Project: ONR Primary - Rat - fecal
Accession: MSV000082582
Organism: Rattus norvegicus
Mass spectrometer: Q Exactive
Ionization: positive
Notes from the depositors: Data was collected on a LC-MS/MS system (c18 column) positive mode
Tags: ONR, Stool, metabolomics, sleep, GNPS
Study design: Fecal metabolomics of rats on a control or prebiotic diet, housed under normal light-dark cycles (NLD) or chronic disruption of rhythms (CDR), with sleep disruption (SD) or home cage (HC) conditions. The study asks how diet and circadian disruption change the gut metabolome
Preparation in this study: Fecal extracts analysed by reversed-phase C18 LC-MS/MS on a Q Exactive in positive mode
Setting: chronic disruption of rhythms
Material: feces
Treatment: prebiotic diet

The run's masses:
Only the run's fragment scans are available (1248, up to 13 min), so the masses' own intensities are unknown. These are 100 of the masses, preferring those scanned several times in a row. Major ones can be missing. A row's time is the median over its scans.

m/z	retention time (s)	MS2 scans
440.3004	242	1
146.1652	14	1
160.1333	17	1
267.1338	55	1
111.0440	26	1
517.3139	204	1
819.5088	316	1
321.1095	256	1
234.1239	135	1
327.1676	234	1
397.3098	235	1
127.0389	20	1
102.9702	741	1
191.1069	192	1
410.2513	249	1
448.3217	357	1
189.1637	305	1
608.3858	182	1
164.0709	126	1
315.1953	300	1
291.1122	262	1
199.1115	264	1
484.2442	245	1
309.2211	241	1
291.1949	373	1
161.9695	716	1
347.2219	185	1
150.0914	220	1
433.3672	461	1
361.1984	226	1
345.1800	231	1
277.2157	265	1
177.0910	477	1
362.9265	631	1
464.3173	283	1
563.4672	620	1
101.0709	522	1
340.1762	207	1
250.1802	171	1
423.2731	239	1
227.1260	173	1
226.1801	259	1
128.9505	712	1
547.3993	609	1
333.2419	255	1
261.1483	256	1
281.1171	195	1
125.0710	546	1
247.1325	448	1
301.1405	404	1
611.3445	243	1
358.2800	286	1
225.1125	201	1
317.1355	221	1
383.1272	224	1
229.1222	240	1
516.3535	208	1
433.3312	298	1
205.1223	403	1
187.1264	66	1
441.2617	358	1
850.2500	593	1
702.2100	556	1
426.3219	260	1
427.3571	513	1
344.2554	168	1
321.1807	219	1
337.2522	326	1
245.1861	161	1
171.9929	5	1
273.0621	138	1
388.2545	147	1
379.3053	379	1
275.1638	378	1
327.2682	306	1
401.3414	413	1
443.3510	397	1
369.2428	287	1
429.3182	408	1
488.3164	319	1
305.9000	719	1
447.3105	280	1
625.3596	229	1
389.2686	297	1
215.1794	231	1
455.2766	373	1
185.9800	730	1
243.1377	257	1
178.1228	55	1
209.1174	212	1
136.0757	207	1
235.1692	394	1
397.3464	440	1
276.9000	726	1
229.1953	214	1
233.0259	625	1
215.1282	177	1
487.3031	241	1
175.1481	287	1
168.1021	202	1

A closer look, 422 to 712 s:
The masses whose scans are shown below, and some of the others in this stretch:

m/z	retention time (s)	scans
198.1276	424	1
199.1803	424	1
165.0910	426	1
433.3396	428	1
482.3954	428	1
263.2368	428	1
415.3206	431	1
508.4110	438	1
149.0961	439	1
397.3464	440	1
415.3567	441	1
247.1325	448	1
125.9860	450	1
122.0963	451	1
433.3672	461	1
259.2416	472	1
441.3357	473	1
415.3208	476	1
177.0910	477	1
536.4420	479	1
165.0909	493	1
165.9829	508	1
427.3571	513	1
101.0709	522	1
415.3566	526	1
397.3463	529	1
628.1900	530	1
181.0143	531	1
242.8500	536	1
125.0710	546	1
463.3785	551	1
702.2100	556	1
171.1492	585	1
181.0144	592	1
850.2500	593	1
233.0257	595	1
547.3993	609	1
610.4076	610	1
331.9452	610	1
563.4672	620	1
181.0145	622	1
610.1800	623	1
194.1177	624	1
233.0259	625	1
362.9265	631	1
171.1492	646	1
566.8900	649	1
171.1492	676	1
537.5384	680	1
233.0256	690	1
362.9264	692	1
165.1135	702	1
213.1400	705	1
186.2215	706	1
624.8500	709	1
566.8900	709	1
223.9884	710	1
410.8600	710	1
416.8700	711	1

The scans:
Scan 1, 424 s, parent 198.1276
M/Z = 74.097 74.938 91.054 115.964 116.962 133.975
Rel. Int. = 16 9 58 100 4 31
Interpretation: Ion formula C14H16N+; adduct and structure open. Some main peaks are unassigned, so the spectrum may be mixed.

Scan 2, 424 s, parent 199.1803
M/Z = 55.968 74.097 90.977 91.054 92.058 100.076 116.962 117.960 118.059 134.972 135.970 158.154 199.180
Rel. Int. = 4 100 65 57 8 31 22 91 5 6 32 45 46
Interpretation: Tentative composition C11H23N2O+.
Peaks: m/z 74.097 C4H12N+ (loss of C7H11NO); m/z 91.054 C7H7+; m/z 100.076 C5H10NO+ (loss of C6H13N); m/z 158.154 C9H20NO+ (loss of C2H3N); m/z 199.180 C11H23N2O+ precursor

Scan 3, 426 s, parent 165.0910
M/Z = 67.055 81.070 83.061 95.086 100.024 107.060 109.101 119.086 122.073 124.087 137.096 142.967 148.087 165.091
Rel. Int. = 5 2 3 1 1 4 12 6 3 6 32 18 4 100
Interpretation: Ion C10H13O2+, likely [M+H]+ of C10H12O2; structure open.
Peaks: m/z 67.055 C5H7+ (loss of C5H6O2); m/z 81.070 C6H9+ (loss of C4H4O2); m/z 95.086 C7H11+ (loss of C3H2O2); m/z 109.101 C8H13+ (loss of C2O2); m/z 119.086 C9H11+ (loss of CH2O2); m/z 122.073 C8H10O+•; m/z 137.096 C9H13O+ (loss of CO); m/z 165.091 C10H13O2+ precursor
Ranked candidates for C10H12O2 [M+H]+: Duroquinone, CC1=C(C)C(=O)C(C)=C(C)C1=O 37%; CC1=C2CCC(C)C=C2OC1=O 4%; not listed 59%

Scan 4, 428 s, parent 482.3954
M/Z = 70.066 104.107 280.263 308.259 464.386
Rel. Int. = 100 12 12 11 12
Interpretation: C27H52N3O4+ fits the precursor's mass; [M+H]+ of C27H51N3O4. Structure not assigned.
Peaks: m/z 70.066 C4H8N+; m/z 104.107 C5H14NO+; m/z 280.263 C18H34NO+; m/z 308.259 C19H34NO2+ (loss of C8H18N2O2); m/z 464.386 C27H50N3O3+ (loss of H2O)

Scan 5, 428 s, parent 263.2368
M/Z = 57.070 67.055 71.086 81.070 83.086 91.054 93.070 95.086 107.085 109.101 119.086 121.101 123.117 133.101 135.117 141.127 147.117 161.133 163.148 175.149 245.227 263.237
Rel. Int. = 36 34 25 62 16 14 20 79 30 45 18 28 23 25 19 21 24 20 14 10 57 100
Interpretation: Ion formula C18H31O+; adduct and structure open. Likely class: Fatty Acyls.
Peaks: m/z 57.070 C4H9+; m/z 67.055 C5H7+ (loss of C13H24O); m/z 71.086 C5H11+ (loss of C13H20O); m/z 81.070 C6H9+ (loss of C12H22O); m/z 83.086 C6H11+ (loss of C12H20O); m/z 91.054 C7H7+ (loss of C11H24O); m/z 93.070 C7H9+ (loss of C11H22O); m/z 95.086 C7H11+ (loss of C11H20O); m/z 107.085 C8H11+ (loss of C10H20O); m/z 109.101 C8H13+ (loss of C10H18O); m/z 119.086 C9H11+ (loss of C9H20O); m/z 121.101 C9H13+ (loss of C9H18O); m/z 123.117 C9H15+ (loss of C9H16O); m/z 133.101 C10H13+ (loss of C8H18O); m/z 135.117 C10H15+ (loss of C8H16O); m/z 141.127 C9H17O+ (loss of C9H14); m/z 147.117 C11H15+ (loss of C7H16O); m/z 161.133 C12H17+ (loss of C6H14O); m/z 163.148 C12H19+ (loss of C6H12O); m/z 175.149 C13H19+ (loss of C5H12O); m/z 245.227 C18H29+ (loss of H2O); m/z 263.237 C18H31O+ precursor

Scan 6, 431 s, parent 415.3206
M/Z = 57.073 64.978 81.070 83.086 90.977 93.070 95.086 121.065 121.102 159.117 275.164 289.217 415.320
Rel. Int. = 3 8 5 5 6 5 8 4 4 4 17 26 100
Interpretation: Ion formula C27H43O3+; adduct and structure open.
Peaks: m/z 81.070 C6H9+; m/z 83.086 C6H11+; m/z 93.070 C7H9+; m/z 95.086 C7H11+; m/z 121.065 C8H9O+; m/z 121.102 C9H13+; m/z 159.117 C12H15+; m/z 275.164 C17H23O3+ (loss of C10H20); m/z 289.217 C19H29O2+ (loss of C8H14O); m/z 415.320 C27H43O3+ precursor
Ranked candidates for C27H42O3 [M+H]+: CCCCCCC(C)(C)c1cc2c(c3c1CCCO3)C1CC(O)CCC1C(C)(C)O2 6%; CCCCCCC(C)(C)c1cc(OC(C)C)c2c(c1)OC(C)(C)C1CCC(=O)CC21 6%; C=C(CCC(C)C1CCC2=C3OC(=O)C4CC(O)CCC4(C)C3CCC21C)C(C)C 5%; not listed 83%

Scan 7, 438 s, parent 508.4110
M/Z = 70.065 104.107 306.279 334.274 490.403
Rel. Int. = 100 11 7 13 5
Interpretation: Tentative composition C29H54N3O4+.
Peaks: m/z 70.065 C4H8N+; m/z 104.107 C5H14NO+; m/z 306.279 C20H36NO+; m/z 334.274 C21H36NO2+ (loss of C8H18N2O2)

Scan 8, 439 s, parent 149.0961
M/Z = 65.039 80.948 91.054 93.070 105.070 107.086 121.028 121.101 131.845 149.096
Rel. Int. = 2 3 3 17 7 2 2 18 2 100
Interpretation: Ion formula C10H13O+; adduct and structure open.
Peaks: m/z 65.039 C5H5+ (loss of C5H8O); m/z 91.054 C7H7+ (loss of C3H6O); m/z 93.070 C7H9+ (loss of C3H4O); m/z 105.070 C8H9+ (loss of C2H4O); m/z 107.086 C8H11+ (loss of C2H2O); m/z 121.101 C9H13+ (loss of CO); m/z 149.096 C10H13O+ precursor

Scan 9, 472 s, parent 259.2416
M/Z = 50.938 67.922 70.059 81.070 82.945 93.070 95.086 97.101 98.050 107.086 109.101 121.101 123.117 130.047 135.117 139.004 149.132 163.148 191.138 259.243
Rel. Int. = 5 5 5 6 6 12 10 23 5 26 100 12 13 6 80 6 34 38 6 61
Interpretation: Ion formula C19H31+; adduct and structure open.
Peaks: m/z 81.070 C6H9+ (loss of C13H22); m/z 93.070 C7H9+ (loss of C12H22); m/z 95.086 C7H11+ (loss of C12H20); m/z 97.101 C7H13+ (loss of C12H18); m/z 107.086 C8H11+ (loss of C11H20); m/z 109.101 C8H13+ (loss of C11H18); m/z 121.101 C9H13+ (loss of C10H18); m/z 123.117 C9H15+ (loss of C10H16); m/z 135.117 C10H15+ (loss of C9H16); m/z 149.132 C11H17+ (loss of C8H14); m/z 163.148 C12H19+ (loss of C7H12); m/z 259.243 C19H31+ precursor

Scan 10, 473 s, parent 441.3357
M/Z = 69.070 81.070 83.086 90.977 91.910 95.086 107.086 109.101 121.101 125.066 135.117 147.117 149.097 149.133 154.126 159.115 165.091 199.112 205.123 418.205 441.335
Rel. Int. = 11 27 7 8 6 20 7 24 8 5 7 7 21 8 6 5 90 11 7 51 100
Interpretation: Tentatively 13'-hydroxy-alpha-tocotrienol, CC(=CCCC(C)=CCCC(C)=CCCC1(C)CCc2c(C)c(O)c(C)c(C)c2O1)CO or a related isomer (C29H44O3, [M+H]+). Likely class: Prenol lipids.
Peaks: m/z 69.070 C5H9+; m/z 81.070 C6H9+; m/z 83.086 C6H11+; m/z 95.086 C7H11+; m/z 107.086 C8H11+; m/z 109.101 C8H13+; m/z 121.101 C9H13+; m/z 135.117 C10H15+; m/z 147.117 C11H15+; m/z 149.097 C10H13O+; m/z 149.133 C11H17+; m/z 165.091 C10H13O2+; m/z 199.112 C14H15O+; m/z 205.123 C13H17O2+; m/z 441.335 C29H45O3+ precursor
Ranked candidates for C29H44O3 [M+H]+: 13'-hydroxy-alpha-tocotrienol, CC(=CCCC(C)=CCCC(C)=CCCC1(C)CCc2c(C)c(O)c(C)c(C)c2O1)CO 17%; Vatiquinone, CC(C)=CCCC(C)=CCCC(C)=CCCC(C)(O)CCC1=C(C)C(=O)C(C)=C(C)C1=O 6%; not listed 77%

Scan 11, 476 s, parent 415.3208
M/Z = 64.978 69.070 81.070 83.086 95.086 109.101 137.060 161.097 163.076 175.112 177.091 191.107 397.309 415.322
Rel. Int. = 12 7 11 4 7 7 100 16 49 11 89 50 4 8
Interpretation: Ion formula C27H43O3+; adduct and structure open. Likely class: Prenol lipids.
Peaks: m/z 69.070 C5H9+; m/z 81.070 C6H9+; m/z 83.086 C6H11+; m/z 95.086 C7H11+; m/z 109.101 C8H13+; m/z 137.060 C8H9O2+; m/z 161.097 C11H13O+; m/z 163.076 C10H11O2+; m/z 175.112 C12H15O+; m/z 177.091 C11H13O2+; m/z 191.107 C12H15O2+; m/z 415.322 C27H43O3+ precursor

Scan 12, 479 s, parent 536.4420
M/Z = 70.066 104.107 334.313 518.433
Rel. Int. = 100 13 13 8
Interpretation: Tentative composition C31H58N3O4+.
Peaks: m/z 70.066 C4H8N+; m/z 104.107 C5H14NO+; m/z 518.433 C31H56N3O3+ (loss of H2O)

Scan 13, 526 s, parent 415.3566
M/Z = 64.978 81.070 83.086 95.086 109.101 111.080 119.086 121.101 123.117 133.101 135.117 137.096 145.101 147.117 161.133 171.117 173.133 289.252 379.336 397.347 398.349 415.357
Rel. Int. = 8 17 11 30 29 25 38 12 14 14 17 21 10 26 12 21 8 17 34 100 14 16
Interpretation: Ion C28H47O2+, likely [M+H]+ of C28H46O2; structure open. Likely class: Steroids and steroid derivatives.
Peaks: m/z 81.070 C6H9+; m/z 83.086 C6H11+; m/z 95.086 C7H11+; m/z 109.101 C8H13+; m/z 111.080 C7H11O+; m/z 119.086 C9H11+; m/z 121.101 C9H13+; m/z 123.117 C9H15+; m/z 133.101 C10H13+; m/z 135.117 C10H15+; m/z 137.096 C9H13O+; m/z 145.101 C11H13+; m/z 147.117 C11H15+; m/z 161.133 C12H17+; m/z 171.117 C13H15+; m/z 173.133 C13H17+; m/z 379.336 C28H43+ (loss of 2 H2O); m/z 397.347 C28H45O+ (loss of H2O); m/z 415.357 C28H47O2+ precursor

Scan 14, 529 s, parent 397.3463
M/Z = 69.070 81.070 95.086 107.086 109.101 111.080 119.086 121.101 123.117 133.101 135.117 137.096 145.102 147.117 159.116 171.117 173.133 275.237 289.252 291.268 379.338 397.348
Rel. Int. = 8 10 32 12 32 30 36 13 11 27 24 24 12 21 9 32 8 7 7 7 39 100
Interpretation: Appears at about the same time as scan 13, and together they fit one molecule, C28H46O2, as [M+H]+ there and [M+H-H2O]+ here. That would make the ion C28H45O+.
Peaks: m/z 69.070 C5H9+; m/z 81.070 C6H9+; m/z 95.086 C7H11+; m/z 107.086 C8H11+; m/z 109.101 C8H13+; m/z 111.080 C7H11O+; m/z 119.086 C9H11+; m/z 121.101 C9H13+; m/z 123.117 C9H15+; m/z 133.101 C10H13+; m/z 135.117 C10H15+; m/z 137.096 C9H13O+; m/z 145.102 C11H13+; m/z 147.117 C11H15+; m/z 159.116 C12H15+; m/z 171.117 C13H15+; m/z 173.133 C13H17+; m/z 275.237 C19H31O+ (loss of C9H14); m/z 289.252 C20H33O+ (loss of C8H12); m/z 291.268 C20H35O+ (loss of C8H10); m/z 379.338 C28H43+ (loss of H2O); m/z 397.348 C28H45O+ precursor

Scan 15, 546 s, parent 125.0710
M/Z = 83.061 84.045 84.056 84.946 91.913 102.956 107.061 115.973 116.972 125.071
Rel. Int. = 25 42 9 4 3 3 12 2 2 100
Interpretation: Ion formula C6H9N2O+; adduct and structure open.
Peaks: m/z 83.061 C4H7N2+ (loss of C2H2O); m/z 84.045 C4H6NO+ (loss of C2H3N); m/z 107.061 C6H7N2+ (loss of H2O); m/z 125.071 C6H9N2O+ precursor

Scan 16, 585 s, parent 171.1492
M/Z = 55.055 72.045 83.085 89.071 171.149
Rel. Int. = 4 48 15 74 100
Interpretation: Ion C9H19N2O+, likely [M+H]+ of C9H18N2O; structure open.
Peaks: m/z 55.055 C4H7+ (loss of C5H12N2O); m/z 72.045 C3H6NO+ (loss of C6H13N); m/z 83.085 C6H11+ (loss of C3H8N2O); m/z 89.071 C3H9N2O+ (loss of C6H10); m/z 171.149 C9H19N2O+ precursor
Ranked candidates for C9H18N2O [M+H]+: 3-Cyclohexyl-1,1-dimethylurea, CN(C)C(=O)NC1CCCCC1 28%; not listed 72%

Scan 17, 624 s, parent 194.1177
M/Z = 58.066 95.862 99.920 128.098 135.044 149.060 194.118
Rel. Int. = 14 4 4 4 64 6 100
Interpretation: Ion C11H16NO2+, likely [M+H]+ of C11H15NO2; structure open.
Peaks: m/z 58.066 C3H8N+ (loss of C8H8O2); m/z 135.044 C8H7O2+ (loss of C3H9N); m/z 149.060 C9H9O2+ (loss of C2H7N); m/z 194.118 C11H16NO2+ precursor
Ranked candidates for C11H15NO2 [M+H]+: 1,3-Benzodioxolylbutanamine, CCC(N)Cc1ccc2c(c1)OCO2 9%; CNC(C)Cc1cccc(C(=O)O)c1 (in silico) 4%; not listed 87%

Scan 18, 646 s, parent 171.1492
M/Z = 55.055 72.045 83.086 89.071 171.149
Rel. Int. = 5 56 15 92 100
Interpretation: Ion C9H19N2O+, likely [M+H]+ of C9H18N2O; structure open.
Peaks: m/z 55.055 C4H7+ (loss of C5H12N2O); m/z 72.045 C3H6NO+ (loss of C6H13N); m/z 83.086 C6H11+ (loss of C3H8N2O); m/z 89.071 C3H9N2O+ (loss of C6H10); m/z 171.149 C9H19N2O+ precursor
Ranked candidates for C9H18N2O [M+H]+: 3-Cyclohexyl-1,1-dimethylurea, CN(C)C(=O)NC1CCCCC1 28%; not listed 72%

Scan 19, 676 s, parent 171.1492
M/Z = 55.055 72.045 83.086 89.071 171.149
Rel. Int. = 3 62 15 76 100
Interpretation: Ion C9H19N2O+, likely [M+H]+ of C9H18N2O; structure open.
Peaks: m/z 55.055 C4H7+ (loss of C5H12N2O); m/z 72.045 C3H6NO+ (loss of C6H13N); m/z 83.086 C6H11+ (loss of C3H8N2O); m/z 89.071 C3H9N2O+ (loss of C6H10); m/z 171.149 C9H19N2O+ precursor
Ranked candidates for C9H18N2O [M+H]+: 3-Cyclohexyl-1,1-dimethylurea, CN(C)C(=O)NC1CCCCC1 28%; not listed 72%

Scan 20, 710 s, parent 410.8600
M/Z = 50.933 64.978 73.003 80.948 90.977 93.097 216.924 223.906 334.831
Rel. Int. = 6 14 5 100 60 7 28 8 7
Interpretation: Likely inorganic or metal-containing ion.

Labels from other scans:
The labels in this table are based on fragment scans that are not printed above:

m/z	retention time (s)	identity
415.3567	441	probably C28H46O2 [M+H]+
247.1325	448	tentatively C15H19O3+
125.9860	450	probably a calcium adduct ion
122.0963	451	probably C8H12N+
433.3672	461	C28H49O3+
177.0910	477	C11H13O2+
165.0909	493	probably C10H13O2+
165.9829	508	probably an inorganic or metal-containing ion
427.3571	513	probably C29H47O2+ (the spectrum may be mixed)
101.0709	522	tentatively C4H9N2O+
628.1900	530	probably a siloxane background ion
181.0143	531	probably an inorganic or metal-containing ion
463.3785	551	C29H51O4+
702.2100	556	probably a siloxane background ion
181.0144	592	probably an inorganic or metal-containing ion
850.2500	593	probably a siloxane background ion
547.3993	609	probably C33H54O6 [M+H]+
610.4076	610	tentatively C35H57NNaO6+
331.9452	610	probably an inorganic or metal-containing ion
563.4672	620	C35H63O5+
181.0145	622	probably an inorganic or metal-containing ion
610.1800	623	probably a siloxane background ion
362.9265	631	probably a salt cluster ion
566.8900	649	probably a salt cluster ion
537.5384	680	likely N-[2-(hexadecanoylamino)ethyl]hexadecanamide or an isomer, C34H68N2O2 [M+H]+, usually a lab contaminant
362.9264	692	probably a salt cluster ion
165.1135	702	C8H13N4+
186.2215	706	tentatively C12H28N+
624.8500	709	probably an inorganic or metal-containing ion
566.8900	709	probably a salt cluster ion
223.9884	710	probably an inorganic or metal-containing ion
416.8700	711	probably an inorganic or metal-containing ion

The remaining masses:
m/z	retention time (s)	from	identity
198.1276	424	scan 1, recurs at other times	probably C14H16N+ (the spectrum may be mixed) (perhaps background, or a peak's tail)
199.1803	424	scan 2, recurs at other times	tentatively C11H23N2O+ (perhaps background, or a peak's tail)
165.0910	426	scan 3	probably C10H12O2 [M+H]+
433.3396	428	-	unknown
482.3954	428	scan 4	probably C27H51N3O4 [M+H]+
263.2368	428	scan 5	C18H31O+
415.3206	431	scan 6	C27H43O3+
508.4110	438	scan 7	tentatively C29H54N3O4+
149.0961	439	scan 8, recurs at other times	C10H13O+ (perhaps background, or a peak's tail)
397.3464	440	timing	probably [M+H-H2O]+ of the molecule that gives 415.3567 (C28H46O2)
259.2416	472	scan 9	C19H31+
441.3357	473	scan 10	tentatively 13'-hydroxy-alpha-tocotrienol or an isomer, C29H44O3 [M+H]+
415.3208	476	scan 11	C27H43O3+
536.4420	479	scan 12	tentatively C31H58N3O4+
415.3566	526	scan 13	probably C28H46O2 [M+H]+
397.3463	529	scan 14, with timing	probably [M+H-H2O]+ of the molecule that gives 415.3566 (C28H46O2)
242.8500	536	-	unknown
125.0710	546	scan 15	C6H9N2O+
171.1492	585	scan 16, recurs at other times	probably C9H18N2O [M+H]+ (perhaps background, or a peak's tail)
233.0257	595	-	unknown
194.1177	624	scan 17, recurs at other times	probably C11H15NO2 [M+H]+ (perhaps background, or a peak's tail)
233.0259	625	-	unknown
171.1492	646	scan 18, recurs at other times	probably C9H18N2O [M+H]+ (perhaps background, or a peak's tail)
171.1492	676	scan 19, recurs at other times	probably C9H18N2O [M+H]+ (perhaps background, or a peak's tail)
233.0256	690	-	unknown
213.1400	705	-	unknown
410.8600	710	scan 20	probably an inorganic or metal-containing ion

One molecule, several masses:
- At 441 s, 2 masses probably come from one molecule, C28H46O2: 415.3567 [M+H]+ and 397.3464 [M+H-H2O]+.
- At 526 s, 2 masses probably come from one molecule, C28H46O2: 415.3566 [M+H]+ and 397.3463 [M+H-H2O]+.